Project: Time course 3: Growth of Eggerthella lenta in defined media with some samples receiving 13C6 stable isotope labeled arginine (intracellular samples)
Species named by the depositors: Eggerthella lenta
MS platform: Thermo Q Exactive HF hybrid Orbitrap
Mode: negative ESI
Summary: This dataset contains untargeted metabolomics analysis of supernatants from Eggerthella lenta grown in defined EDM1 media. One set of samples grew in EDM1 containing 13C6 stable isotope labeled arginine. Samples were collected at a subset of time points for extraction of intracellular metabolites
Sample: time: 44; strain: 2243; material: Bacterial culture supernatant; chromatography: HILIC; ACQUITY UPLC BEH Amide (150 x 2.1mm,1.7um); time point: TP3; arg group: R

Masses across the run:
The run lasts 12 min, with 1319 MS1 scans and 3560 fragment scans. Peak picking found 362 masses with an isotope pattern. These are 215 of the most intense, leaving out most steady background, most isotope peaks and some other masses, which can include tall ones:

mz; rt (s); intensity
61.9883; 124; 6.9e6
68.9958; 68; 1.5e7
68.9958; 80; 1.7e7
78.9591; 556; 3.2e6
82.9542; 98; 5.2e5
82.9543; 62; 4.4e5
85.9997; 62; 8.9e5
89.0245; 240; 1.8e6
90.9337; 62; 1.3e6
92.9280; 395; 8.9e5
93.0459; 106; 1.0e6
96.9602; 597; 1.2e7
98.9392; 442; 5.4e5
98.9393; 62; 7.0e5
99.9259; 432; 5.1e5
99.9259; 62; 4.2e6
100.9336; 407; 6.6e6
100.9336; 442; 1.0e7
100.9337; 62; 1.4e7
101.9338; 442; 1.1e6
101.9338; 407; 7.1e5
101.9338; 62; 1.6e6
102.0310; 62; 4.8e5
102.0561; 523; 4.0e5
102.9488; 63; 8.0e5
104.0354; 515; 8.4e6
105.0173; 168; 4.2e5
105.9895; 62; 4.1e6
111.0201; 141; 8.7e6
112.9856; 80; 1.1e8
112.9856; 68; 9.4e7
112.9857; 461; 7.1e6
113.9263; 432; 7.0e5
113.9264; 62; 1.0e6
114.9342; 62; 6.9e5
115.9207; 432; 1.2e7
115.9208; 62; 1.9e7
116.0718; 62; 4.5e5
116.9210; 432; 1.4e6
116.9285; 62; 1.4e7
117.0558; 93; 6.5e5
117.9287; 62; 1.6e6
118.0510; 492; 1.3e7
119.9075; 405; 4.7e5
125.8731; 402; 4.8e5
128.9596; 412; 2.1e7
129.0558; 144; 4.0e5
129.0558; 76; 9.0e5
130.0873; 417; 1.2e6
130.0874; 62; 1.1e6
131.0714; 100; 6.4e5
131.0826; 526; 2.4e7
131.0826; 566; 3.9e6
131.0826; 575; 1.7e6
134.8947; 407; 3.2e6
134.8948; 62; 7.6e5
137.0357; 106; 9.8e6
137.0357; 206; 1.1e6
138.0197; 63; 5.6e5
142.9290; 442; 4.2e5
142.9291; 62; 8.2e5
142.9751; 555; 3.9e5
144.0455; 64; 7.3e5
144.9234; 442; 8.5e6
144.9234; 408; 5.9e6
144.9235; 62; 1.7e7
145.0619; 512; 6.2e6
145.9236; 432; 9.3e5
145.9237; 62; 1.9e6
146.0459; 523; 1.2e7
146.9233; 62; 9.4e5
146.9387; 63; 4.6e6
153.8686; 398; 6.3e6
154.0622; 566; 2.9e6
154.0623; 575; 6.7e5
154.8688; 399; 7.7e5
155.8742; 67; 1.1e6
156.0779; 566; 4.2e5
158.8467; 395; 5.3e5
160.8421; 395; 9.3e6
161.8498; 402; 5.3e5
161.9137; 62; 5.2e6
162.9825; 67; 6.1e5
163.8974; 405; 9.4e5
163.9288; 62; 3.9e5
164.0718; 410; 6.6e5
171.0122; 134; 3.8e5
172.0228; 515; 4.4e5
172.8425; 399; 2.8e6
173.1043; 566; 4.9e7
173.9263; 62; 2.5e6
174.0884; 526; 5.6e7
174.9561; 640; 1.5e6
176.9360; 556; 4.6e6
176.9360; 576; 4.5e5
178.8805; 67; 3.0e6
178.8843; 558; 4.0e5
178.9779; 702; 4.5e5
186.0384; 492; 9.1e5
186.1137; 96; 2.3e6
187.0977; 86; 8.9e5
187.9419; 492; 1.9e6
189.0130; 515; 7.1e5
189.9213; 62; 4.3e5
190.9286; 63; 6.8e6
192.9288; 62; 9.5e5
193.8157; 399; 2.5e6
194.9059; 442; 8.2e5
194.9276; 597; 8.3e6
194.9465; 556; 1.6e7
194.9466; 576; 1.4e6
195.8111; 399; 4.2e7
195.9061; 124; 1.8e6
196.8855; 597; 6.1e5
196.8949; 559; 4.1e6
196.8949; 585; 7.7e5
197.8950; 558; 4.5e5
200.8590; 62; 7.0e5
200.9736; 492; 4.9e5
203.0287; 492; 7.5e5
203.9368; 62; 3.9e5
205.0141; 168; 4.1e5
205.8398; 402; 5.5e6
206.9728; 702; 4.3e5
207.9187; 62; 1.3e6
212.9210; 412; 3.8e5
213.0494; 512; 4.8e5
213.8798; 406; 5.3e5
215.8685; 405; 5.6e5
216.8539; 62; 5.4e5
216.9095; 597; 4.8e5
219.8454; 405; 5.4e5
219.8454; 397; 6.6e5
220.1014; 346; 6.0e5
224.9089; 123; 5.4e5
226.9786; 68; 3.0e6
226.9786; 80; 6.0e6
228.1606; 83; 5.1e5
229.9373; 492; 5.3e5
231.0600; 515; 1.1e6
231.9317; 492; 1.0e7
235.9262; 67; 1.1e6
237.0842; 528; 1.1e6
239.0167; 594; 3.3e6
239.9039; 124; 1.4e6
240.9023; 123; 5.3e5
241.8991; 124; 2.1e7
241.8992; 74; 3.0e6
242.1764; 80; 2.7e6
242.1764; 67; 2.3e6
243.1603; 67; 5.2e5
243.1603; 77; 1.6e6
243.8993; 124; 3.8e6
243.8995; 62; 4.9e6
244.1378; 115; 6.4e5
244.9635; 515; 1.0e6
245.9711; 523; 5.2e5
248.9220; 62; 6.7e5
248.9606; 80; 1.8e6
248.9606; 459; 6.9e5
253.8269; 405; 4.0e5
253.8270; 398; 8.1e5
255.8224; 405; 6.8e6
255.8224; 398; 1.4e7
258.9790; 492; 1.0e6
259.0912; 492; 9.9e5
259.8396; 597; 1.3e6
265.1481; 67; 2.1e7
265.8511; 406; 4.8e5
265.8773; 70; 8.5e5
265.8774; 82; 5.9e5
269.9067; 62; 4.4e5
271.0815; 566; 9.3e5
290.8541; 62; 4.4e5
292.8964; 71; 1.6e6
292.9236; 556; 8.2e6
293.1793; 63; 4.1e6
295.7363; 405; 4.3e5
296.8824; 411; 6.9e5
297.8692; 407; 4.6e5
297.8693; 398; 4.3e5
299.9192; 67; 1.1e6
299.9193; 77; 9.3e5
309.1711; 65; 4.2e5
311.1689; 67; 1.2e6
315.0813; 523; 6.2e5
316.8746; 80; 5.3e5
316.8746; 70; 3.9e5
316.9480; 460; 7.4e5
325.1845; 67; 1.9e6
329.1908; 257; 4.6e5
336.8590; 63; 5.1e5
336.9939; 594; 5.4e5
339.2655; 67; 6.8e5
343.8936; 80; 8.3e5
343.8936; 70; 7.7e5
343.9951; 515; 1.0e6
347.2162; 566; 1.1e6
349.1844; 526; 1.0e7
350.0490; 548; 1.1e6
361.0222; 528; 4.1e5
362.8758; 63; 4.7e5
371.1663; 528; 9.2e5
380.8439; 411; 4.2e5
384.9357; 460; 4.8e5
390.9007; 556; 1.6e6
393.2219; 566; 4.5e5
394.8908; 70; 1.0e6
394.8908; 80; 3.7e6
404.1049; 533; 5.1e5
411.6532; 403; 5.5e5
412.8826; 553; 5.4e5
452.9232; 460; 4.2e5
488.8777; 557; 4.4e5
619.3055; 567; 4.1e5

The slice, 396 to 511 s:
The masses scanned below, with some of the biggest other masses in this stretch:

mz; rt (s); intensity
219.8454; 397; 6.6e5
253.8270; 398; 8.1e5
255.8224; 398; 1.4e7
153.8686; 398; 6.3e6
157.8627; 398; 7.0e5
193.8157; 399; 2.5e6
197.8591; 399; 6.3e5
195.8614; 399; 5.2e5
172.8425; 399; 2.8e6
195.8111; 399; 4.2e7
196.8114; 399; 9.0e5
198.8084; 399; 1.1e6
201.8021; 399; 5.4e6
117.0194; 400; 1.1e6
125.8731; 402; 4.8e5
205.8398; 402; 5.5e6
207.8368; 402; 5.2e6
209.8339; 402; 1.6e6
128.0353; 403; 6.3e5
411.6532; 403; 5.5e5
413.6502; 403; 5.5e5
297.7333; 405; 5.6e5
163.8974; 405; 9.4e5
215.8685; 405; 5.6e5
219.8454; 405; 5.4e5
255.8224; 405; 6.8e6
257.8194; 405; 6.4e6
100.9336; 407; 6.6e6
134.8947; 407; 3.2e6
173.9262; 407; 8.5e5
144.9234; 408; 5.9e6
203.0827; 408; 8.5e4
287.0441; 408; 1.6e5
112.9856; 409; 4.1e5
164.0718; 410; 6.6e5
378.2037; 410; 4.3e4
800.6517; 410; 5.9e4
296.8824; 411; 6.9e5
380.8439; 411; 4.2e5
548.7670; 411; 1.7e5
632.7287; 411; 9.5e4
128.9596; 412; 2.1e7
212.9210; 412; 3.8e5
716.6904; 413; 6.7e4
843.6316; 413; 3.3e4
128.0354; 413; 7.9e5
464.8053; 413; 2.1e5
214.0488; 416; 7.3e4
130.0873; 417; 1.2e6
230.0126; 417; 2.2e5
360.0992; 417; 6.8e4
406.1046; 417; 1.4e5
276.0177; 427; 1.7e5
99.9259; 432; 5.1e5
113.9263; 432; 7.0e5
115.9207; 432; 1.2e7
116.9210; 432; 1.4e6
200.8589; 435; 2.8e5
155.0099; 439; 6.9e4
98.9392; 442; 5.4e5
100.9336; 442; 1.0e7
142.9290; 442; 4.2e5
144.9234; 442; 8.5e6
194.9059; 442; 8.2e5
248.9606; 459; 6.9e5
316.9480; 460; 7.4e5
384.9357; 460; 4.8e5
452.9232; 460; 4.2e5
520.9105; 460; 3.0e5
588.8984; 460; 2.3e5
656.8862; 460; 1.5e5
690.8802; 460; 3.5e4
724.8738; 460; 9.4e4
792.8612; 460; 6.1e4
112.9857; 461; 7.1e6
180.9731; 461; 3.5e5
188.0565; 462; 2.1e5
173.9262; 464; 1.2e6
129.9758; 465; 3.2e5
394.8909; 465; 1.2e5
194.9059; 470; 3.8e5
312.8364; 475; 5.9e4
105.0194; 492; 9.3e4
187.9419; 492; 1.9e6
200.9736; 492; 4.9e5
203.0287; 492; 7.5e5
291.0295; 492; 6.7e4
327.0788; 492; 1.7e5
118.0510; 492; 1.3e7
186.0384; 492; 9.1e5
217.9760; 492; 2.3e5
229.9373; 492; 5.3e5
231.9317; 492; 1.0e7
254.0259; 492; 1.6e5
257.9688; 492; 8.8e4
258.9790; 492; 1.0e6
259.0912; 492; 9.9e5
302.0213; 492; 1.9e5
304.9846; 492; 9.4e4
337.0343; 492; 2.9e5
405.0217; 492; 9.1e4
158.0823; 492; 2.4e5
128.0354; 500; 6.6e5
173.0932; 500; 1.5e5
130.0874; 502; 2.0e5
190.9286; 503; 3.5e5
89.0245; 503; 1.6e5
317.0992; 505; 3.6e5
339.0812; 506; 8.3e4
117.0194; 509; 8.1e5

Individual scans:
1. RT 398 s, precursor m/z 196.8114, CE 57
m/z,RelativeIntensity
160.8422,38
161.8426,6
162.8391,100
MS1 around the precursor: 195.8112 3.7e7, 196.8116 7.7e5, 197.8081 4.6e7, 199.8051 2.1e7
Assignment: Reads as inorganic or metal-containing ion. (p = 0.80)

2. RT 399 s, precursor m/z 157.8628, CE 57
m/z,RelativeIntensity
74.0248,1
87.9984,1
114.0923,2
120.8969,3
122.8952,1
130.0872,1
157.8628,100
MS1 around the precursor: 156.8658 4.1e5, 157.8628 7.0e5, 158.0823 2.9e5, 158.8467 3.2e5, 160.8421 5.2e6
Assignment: Reads as inorganic or metal-containing ion. A better scan would help confirm this. (p = 0.78)

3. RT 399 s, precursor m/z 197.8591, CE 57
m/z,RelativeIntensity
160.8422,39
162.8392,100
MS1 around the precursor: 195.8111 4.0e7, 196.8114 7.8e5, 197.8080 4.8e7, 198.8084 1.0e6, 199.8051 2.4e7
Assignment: Reads as inorganic or metal-containing ion. (p = 0.80) The spectrum may be mixed.

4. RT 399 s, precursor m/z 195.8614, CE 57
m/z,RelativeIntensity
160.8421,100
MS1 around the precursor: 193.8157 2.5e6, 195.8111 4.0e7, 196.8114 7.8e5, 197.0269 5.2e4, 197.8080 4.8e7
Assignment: Reads as inorganic or metal-containing ion. (p = 0.80) The spectrum may be mixed.

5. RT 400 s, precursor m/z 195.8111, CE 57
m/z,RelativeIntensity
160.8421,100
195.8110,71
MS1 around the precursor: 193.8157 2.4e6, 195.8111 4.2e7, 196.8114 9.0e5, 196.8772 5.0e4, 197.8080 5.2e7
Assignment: Reads as inorganic or metal-containing ion. (p = 0.80)

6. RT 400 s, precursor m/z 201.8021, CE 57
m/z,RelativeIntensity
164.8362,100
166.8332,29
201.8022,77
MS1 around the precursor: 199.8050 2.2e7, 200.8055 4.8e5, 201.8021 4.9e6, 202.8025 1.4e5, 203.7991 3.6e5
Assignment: Reads as inorganic or metal-containing ion. (p = 0.80)

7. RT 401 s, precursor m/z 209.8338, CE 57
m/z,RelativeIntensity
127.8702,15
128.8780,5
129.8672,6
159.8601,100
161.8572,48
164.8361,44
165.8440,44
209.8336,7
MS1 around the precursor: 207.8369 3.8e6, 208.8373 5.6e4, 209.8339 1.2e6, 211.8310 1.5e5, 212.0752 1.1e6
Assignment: Reads as inorganic or metal-containing ion. (p = 0.80)

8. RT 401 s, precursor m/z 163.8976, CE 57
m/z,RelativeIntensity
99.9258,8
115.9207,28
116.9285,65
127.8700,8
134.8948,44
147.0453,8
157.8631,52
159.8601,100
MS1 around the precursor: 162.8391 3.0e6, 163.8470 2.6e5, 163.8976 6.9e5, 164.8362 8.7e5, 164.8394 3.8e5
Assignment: Reads as inorganic or metal-containing ion. (p = 0.80)

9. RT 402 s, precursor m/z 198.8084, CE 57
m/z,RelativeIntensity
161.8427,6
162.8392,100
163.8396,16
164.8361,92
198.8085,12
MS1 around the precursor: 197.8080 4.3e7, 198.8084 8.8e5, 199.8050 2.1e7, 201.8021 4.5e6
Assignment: Reads as inorganic or metal-containing ion. (p = 0.80)

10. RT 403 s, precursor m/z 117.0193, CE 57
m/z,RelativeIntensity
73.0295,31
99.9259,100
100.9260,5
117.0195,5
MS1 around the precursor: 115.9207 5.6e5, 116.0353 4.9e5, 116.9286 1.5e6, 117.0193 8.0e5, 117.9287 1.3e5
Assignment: Likely Succinic acid, O=C(O)CCC(=O)O (C4H6O4, [M-H]-). The spectrum may be mixed.

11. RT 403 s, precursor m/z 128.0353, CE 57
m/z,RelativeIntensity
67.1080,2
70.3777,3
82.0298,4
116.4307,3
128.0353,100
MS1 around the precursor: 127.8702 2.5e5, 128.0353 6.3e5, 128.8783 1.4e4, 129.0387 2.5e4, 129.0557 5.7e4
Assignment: Ion formula C5H6NO3-; adduct and structure open. A better scan would help confirm this.

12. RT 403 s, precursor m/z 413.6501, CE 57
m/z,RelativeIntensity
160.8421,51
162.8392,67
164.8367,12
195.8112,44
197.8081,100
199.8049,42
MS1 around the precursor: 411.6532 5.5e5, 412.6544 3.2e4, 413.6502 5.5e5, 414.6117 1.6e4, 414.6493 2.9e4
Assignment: Reads as inorganic or metal-containing ion. (p = 0.80)

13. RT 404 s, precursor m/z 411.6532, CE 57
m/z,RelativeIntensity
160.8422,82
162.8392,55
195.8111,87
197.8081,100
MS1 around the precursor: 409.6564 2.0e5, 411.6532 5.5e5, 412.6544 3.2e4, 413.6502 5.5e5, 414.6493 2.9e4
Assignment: Reads as inorganic or metal-containing ion. (p = 0.80)

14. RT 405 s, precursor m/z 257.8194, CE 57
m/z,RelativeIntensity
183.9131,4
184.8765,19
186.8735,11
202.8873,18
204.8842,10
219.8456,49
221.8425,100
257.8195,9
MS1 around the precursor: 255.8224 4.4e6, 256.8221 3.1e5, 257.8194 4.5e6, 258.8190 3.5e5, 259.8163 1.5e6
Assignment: Reads as inorganic or metal-containing ion. (p = 0.80)

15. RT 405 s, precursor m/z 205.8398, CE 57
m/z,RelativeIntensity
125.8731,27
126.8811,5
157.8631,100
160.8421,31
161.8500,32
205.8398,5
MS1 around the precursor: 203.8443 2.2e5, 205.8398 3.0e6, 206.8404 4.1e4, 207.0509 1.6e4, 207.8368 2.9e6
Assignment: Reads as inorganic or metal-containing ion. (p = 0.80)

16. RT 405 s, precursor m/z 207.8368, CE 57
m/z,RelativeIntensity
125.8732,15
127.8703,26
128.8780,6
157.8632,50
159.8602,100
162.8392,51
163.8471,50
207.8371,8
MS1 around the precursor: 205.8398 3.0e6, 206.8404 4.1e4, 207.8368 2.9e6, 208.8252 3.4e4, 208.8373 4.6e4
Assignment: Reads as inorganic or metal-containing ion. (p = 0.80)

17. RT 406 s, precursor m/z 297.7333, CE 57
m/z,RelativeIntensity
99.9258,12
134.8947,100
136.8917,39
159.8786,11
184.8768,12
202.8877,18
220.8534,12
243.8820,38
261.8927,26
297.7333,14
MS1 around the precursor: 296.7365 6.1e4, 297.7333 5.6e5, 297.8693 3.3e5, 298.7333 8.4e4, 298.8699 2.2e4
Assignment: Reads as inorganic or metal-containing ion. (p = 0.65)

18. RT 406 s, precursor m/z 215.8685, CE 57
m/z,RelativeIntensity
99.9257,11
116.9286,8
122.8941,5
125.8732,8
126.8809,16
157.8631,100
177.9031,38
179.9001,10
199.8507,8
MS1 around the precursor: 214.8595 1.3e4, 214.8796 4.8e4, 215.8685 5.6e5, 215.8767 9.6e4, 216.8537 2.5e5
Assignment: Reads as inorganic or metal-containing ion. (p = 0.80)

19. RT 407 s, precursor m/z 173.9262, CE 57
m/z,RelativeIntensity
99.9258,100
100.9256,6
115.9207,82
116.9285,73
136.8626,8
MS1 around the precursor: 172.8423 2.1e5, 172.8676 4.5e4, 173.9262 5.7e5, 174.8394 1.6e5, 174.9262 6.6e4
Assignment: Reads as metal adduct ion. (p = 0.86)

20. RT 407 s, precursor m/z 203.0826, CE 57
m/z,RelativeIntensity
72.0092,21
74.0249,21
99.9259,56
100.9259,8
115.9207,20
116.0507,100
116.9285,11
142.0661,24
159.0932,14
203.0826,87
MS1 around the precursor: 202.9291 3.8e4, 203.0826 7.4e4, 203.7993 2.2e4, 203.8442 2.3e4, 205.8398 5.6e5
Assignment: Likely Tryptophan, NC(Cc1c[nH]c2ccccc12)C(=O)O (C11H12N2O2, [M-H]-). (p = 0.78) The spectrum may be mixed.
Peak formulas, by exact mass:
72.0092: C2H2NO2- (C9H9N lost)
74.0249: C2H4NO2- glycinate
116.0507: C8H6N- (*c1c[nH]c2ccccc12)
142.0661: C10H8N- (CH3NO2 lost)
159.0932: C10H11N2- (CO2 lost)
203.0826: C11H11N2O2- (precursor)
Ranked candidates for C11H12N2O2 [M-H]-:
Tryptophan, NC(Cc1c[nH]c2ccccc12)C(=O)O (0.78)
none of these (0.22)

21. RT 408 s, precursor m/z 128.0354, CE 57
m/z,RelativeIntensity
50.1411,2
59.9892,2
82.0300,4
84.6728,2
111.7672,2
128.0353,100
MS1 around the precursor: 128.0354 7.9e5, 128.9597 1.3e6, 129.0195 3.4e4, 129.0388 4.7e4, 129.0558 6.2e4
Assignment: Ion formula C5H6NO3-; adduct and structure open. A better scan would help confirm this.

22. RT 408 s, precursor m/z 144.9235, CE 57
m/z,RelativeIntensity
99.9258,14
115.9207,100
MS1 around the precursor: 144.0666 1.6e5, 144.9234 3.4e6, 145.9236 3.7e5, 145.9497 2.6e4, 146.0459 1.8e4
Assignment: Reads as inorganic or metal-containing ion. (p = 0.80)

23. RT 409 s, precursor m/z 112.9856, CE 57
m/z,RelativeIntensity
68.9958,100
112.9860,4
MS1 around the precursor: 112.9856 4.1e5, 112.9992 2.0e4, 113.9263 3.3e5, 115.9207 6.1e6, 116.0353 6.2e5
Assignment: [M-H]- of C2HF3O2; best candidate, uncertain: Trifluoroacetic acid, O=C(O)C(F)(F)F. A better scan would help confirm this. (p = 0.59).
Peak formulas, by exact mass:
68.9958: CF3- (CO2 lost)
112.9860: C2F3O2- (precursor)
Ranked candidates for C2HF3O2 [M-H]-:
Trifluoroacetic acid, O=C(O)C(F)(F)F (0.59)
2,2-difluoro-2-hydroxyacetyl fluoride, O=C(F)C(O)(F)F (0.06)
3,3,4-trifluorodioxetane, FC1OOC1(F)F (0.04)
none of these (0.31)

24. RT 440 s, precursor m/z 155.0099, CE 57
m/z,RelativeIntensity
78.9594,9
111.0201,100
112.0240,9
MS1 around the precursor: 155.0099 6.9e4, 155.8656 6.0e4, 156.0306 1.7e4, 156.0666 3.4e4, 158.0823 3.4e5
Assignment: Ion C5H3N2O4-, likely [M-H]- of C5H4N2O4; structure open. (p = 0.98).
Peak formulas, by exact mass:
111.0201: C4H3N2O2- (CO2 lost)
Ranked candidates for C5H4N2O4 [M-H]-:
Orotic acid, O=C(O)c1cc(O)nc(O)n1 (0.36)
1H-pyrazole-3,5-dicarboxylic acid, O=C(O)c1cc(C(=O)O)[nH]n1 (0.04)
2,4-dihydroxypyrimidine-5-carboxylic acid, O=C(O)c1c[nH]c(=O)[nH]c1=O (0.03)
none of these (0.57)

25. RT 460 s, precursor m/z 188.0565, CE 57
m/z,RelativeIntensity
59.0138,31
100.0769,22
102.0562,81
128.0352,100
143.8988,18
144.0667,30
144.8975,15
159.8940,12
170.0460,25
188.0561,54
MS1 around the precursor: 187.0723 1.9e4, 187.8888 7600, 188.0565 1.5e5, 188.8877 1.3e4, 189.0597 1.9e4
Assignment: Putatively N-acetyl-dl-glutamic acid (C7H11NO5, [M-H]-): C(=O)(O)C(CCC(=O)O)NC(C)=O.
Peak formulas, by exact mass:
59.0138: C2H3O2- acetate or sugar cross-ring ion
100.0769: C5H10NO- (C2O4 lost)
102.0562: C4H8NO2- (C3H2O3 lost)
128.0352: C5H6NO3- (*CC(NC(C)=O)C(=O)O)
144.0667: C6H10NO3- (CO2 lost)
170.0460: C7H8NO4- (H2O lost)
188.0561: C7H10NO5- (precursor)

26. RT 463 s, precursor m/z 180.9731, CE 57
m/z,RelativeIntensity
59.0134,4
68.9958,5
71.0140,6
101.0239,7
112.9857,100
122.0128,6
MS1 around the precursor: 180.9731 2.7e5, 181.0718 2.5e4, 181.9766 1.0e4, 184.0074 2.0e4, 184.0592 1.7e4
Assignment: Ion C3HF3NaO4-, likely [M-H+HCOONa]- of C2HF3O2; structure open. (p = 0.91). Class: Carboxylic acids and derivatives. This ion alone may not settle the call.
Peak formulas, by exact mass:
68.9958: CF3- (C2HNaO4 lost)
112.9857: C2F3O2- (CHNaO2 lost)

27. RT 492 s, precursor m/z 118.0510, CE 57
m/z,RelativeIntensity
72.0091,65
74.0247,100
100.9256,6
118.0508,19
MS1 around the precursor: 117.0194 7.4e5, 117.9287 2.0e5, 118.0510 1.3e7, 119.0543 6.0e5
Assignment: Ion formula C4H8NO3-; adduct and structure open. (p = 1.00).
Peak formulas, by exact mass:
72.0091: C2H2NO2- (C2H6O lost)
74.0247: C2H4NO2- (C2H4O lost)
118.0508: C4H8NO3- (precursor)

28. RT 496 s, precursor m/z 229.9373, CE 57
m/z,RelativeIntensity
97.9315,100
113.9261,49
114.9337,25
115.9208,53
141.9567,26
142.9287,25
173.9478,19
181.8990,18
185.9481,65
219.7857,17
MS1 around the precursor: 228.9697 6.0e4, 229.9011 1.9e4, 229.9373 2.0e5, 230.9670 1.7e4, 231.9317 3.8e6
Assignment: Reads as inorganic or metal-containing ion. (p = 0.80)

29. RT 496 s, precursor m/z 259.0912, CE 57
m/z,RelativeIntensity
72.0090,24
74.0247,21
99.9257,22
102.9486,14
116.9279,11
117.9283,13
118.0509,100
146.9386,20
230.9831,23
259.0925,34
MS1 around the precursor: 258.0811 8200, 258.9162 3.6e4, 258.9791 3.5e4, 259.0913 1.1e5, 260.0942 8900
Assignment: Elutes with scan 27, and together they fit one molecule, C4H9NO3, as [M-H]- there and [2M+Na-2H]- here. From this scan alone: Unknown.

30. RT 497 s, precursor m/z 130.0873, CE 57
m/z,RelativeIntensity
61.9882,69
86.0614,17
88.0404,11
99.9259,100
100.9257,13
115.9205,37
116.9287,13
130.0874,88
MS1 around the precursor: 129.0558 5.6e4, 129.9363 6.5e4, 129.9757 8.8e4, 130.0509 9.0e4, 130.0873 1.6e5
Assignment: Ion formula probably C6H12NO2-. Some main peaks are unassigned, so the spectrum may be mixed. The spectrum may be mixed.

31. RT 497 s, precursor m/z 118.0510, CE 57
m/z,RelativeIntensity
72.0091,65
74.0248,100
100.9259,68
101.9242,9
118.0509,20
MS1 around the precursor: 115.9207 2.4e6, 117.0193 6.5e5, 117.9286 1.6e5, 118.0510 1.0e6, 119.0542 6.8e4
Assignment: Likely threonine, CC(O)C(N)C(=O)O (C4H9NO3, [M-H]-). (p = 0.90).
Peak formulas, by exact mass:
72.0091: C2H2NO2- (C2H6O lost)
74.0248: C2H4NO2- glycinate
118.0509: C4H8NO3- (precursor)
Ranked candidates for C4H9NO3 [M-H]-:
threonine, CC(O)C(N)C(=O)O (0.90)
2,3-dihydroxybutanamide, CC(O)C(O)C(N)=O (0.04)
none of these (0.06)

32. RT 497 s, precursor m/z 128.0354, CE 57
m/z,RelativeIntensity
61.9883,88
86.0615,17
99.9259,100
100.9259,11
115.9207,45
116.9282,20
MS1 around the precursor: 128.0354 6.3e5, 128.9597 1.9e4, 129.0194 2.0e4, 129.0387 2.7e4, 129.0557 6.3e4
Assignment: Ion formula probably C5H6NO3-. Some main peaks are unassigned, so the spectrum may be mixed.

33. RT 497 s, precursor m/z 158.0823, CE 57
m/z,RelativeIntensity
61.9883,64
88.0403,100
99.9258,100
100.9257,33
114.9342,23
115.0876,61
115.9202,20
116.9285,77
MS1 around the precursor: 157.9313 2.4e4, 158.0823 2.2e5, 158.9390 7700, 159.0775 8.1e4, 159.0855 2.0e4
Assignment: Ion formula probably C7H12NO3-. Some main peaks are unassigned, so the spectrum may be mixed.

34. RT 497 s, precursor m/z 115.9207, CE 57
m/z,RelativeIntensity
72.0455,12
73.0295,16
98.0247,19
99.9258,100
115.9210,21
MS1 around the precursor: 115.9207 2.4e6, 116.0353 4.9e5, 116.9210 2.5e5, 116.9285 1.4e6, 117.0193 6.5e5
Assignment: Unassigned.

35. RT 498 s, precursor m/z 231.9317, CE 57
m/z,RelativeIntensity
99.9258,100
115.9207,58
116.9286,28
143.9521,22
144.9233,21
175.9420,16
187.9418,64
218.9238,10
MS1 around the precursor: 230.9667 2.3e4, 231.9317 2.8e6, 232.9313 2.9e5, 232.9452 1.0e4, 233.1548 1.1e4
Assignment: Reads as inorganic or metal-containing ion. (p = 0.80)

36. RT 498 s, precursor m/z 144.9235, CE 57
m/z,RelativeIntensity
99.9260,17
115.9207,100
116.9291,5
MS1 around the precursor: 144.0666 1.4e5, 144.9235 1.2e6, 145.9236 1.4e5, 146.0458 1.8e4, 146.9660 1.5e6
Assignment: Reads as inorganic or metal-containing ion. (p = 0.80)

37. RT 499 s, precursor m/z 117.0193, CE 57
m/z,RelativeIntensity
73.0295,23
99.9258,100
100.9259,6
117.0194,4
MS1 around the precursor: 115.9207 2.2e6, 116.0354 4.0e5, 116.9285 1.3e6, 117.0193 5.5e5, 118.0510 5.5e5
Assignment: Ion formula probably C4H5O4-. A better scan would help confirm this. The spectrum may be mixed.

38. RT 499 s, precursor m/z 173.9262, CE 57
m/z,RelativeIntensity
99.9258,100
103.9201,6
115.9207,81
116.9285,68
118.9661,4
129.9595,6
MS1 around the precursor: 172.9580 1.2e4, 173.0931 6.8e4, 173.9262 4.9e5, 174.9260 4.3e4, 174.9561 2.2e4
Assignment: Reads as metal adduct ion. (p = 0.86)

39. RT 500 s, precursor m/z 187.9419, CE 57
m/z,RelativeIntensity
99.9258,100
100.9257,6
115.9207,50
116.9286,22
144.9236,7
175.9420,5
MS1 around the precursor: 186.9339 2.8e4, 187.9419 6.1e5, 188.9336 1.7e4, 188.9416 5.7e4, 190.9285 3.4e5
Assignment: Reads as inorganic or metal-containing ion. (p = 0.80)

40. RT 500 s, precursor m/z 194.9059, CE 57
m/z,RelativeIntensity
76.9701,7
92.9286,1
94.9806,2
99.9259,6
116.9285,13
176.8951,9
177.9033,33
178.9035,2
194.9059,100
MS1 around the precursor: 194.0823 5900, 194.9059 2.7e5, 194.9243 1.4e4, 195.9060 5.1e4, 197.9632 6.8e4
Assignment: Reads as inorganic or metal-containing ion. (p = 0.80)

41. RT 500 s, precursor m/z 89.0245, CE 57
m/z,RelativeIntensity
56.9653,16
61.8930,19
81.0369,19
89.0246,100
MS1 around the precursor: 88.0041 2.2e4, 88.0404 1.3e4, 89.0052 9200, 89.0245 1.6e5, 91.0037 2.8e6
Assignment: Ion formula probably C3H5O3-.

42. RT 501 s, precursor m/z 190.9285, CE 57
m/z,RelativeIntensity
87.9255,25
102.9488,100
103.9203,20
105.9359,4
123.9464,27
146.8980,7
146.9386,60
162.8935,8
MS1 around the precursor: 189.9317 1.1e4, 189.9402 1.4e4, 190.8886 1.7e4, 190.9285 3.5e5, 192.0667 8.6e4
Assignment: Reads as inorganic or metal-containing ion. (p = 0.80)

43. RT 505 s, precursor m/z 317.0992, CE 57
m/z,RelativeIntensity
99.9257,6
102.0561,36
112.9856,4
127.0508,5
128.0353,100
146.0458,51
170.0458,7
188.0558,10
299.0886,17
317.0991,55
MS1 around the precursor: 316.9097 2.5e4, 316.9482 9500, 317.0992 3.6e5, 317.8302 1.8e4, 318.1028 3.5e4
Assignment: Ion C12H17N2O8-, likely [M-H]- of C12H18N2O8; structure open. (p = 0.98). Class: Carboxylic acids and derivatives.
Peak formulas, by exact mass:
102.0561: C4H8NO2-
127.0508: C5H7N2O2- (C7H10O6 lost)
128.0353: C5H6NO3- (C7H11NO5 lost)
146.0458: C5H8NO4- (C7H9NO4 lost)
170.0458: C7H8NO4- (C5H9NO4 lost)
188.0558: C7H10NO5- (C5H7NO3 lost)
299.0886: C12H15N2O7- (H2O lost)
317.0991: C12H17N2O8- (precursor)
Ranked candidates for C12H18N2O8 [M-H]-:
CC(=O)NC(CCC(=O)NC(CCC(=O)O)C(=O)O)C(=O)O (in silico) (0.14)
CC(=O)NC(CCC(=O)O)C(=O)NC(CCC(=O)O)C(=O)O (0.09)
none of these (0.77)

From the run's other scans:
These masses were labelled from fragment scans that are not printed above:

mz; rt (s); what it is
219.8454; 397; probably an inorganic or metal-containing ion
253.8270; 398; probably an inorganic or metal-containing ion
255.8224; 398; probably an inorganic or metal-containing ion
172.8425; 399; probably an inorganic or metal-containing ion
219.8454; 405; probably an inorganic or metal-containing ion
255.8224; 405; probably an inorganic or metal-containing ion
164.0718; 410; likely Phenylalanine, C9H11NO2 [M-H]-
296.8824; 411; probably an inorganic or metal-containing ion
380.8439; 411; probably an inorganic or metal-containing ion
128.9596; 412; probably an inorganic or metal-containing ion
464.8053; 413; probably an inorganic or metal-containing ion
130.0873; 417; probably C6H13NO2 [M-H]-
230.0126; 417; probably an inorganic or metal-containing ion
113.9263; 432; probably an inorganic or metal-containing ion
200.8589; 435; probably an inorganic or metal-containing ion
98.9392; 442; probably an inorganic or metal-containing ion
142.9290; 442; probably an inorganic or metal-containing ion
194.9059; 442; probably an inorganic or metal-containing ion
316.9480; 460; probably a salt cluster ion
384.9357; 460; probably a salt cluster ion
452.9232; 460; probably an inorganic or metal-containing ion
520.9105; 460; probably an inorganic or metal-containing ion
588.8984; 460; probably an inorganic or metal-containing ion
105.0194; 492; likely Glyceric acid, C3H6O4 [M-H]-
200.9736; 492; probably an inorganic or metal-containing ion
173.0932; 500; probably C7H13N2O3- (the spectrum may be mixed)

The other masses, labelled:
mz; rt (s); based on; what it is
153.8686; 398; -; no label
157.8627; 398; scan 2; probably an inorganic or metal-containing ion
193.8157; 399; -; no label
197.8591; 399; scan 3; probably an inorganic or metal-containing ion
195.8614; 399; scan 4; probably an inorganic or metal-containing ion
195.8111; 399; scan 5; probably an inorganic or metal-containing ion
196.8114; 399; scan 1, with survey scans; probably an isotope peak of 195.8111
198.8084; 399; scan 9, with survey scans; probably an isotope peak of 195.8111
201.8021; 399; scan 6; probably an inorganic or metal-containing ion
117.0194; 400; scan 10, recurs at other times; likely Succinic acid, C4H6O4 [M-H]- (the spectrum may be mixed) (perhaps background, or a peak's tail)
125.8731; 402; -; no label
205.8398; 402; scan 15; probably an inorganic or metal-containing ion
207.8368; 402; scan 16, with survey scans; probably an isotope peak of 205.8398
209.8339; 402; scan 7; probably an inorganic or metal-containing ion
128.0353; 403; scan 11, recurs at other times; probably C5H6NO3- (perhaps background, or a peak's tail)
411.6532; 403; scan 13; probably an inorganic or metal-containing ion
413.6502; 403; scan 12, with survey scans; probably an isotope peak of 411.6532
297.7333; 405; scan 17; probably an inorganic or metal-containing ion
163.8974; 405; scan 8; probably an inorganic or metal-containing ion
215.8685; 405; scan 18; probably an inorganic or metal-containing ion
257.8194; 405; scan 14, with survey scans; probably an isotope peak of 255.8224
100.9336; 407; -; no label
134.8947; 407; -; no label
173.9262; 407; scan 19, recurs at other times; probably a metal adduct ion (perhaps background, or a peak's tail)
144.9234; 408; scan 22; probably an inorganic or metal-containing ion
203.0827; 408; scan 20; likely Tryptophan, C11H12N2O2 [M-H]- (the spectrum may be mixed)
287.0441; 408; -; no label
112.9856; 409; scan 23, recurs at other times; tentatively Trifluoroacetic acid, C2HF3O2 [M-H]-, usually a lab contaminant (perhaps background, or a peak's tail)
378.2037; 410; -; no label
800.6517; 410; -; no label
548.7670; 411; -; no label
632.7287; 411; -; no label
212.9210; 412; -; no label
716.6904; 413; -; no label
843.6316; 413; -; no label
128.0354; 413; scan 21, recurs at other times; probably C5H6NO3- (perhaps background, or a peak's tail)
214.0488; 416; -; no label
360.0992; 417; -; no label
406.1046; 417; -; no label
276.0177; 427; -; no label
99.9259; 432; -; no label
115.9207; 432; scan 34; no label
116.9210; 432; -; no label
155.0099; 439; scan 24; probably C5H4N2O4 [M-H]-
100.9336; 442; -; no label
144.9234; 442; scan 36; probably an inorganic or metal-containing ion
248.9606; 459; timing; probably [2M+Na-2H]- of the molecule that gives 180.9731 (C2HF3O2)
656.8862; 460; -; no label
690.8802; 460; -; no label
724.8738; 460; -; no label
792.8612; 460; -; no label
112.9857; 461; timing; probably [M-H]- of the molecule that gives 180.9731 (C2HF3O2)
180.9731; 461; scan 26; probably C2HF3O2 [M-H+HCOONa]-
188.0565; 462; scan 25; putatively N-acetyl-dl-glutamic acid, C7H11NO5 [M-H]-
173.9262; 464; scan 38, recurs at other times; probably a metal adduct ion (perhaps background, or a peak's tail)
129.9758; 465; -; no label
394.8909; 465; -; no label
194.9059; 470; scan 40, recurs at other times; probably an inorganic or metal-containing ion (perhaps background, or a peak's tail)
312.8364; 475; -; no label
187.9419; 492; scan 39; probably an inorganic or metal-containing ion
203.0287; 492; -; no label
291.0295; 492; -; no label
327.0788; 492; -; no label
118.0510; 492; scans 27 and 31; likely threonine, C4H9NO3 [M-H]-
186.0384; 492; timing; probably [M-H+HCOONa]- of the molecule that gives 118.0510 (likely threonine)
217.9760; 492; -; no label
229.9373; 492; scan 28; probably an inorganic or metal-containing ion
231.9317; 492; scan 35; probably an inorganic or metal-containing ion
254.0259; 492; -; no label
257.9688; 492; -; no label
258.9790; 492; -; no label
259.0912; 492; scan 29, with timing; probably [2M+Na-2H]- of the molecule that gives 118.0510 (likely threonine)
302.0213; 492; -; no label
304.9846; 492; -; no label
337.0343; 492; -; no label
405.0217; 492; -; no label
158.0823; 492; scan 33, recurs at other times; tentatively C7H12NO3- (the spectrum may be mixed) (perhaps background, or a peak's tail)
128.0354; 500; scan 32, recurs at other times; tentatively C5H6NO3- (the spectrum may be mixed) (perhaps background, or a peak's tail)
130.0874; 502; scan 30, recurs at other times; tentatively C6H12NO2- (the spectrum may be mixed) (perhaps background, or a peak's tail)
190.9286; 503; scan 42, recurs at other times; probably an inorganic or metal-containing ion (perhaps background, or a peak's tail)
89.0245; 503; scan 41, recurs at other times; tentatively C3H5O3- (perhaps background, or a peak's tail)
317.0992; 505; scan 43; probably C12H18N2O8 [M-H]-
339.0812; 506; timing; probably [M+Na-2H]- of the molecule that gives 317.0992 (C12H18N2O8)
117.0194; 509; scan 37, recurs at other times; tentatively C4H5O4- (the spectrum may be mixed) (perhaps background, or a peak's tail)

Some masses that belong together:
- At 461 s, 3 masses probably come from one molecule, C2HF3O2: 180.9731 [M-H+HCOONa]-, 112.9857 [M-H]- and 248.9606 [2M+Na-2H]-.
- At 492 s, 3 masses probably come from one molecule, likely threonine (C4H9NO3): 118.0510 [M-H]-, 186.0384 [M-H+HCOONa]- and 259.0912 [2M+Na-2H]-.
- At 505 s, 2 masses probably come from one molecule, C12H18N2O8: 317.0992 [M-H]- and 339.0812 [M+Na-2H]-.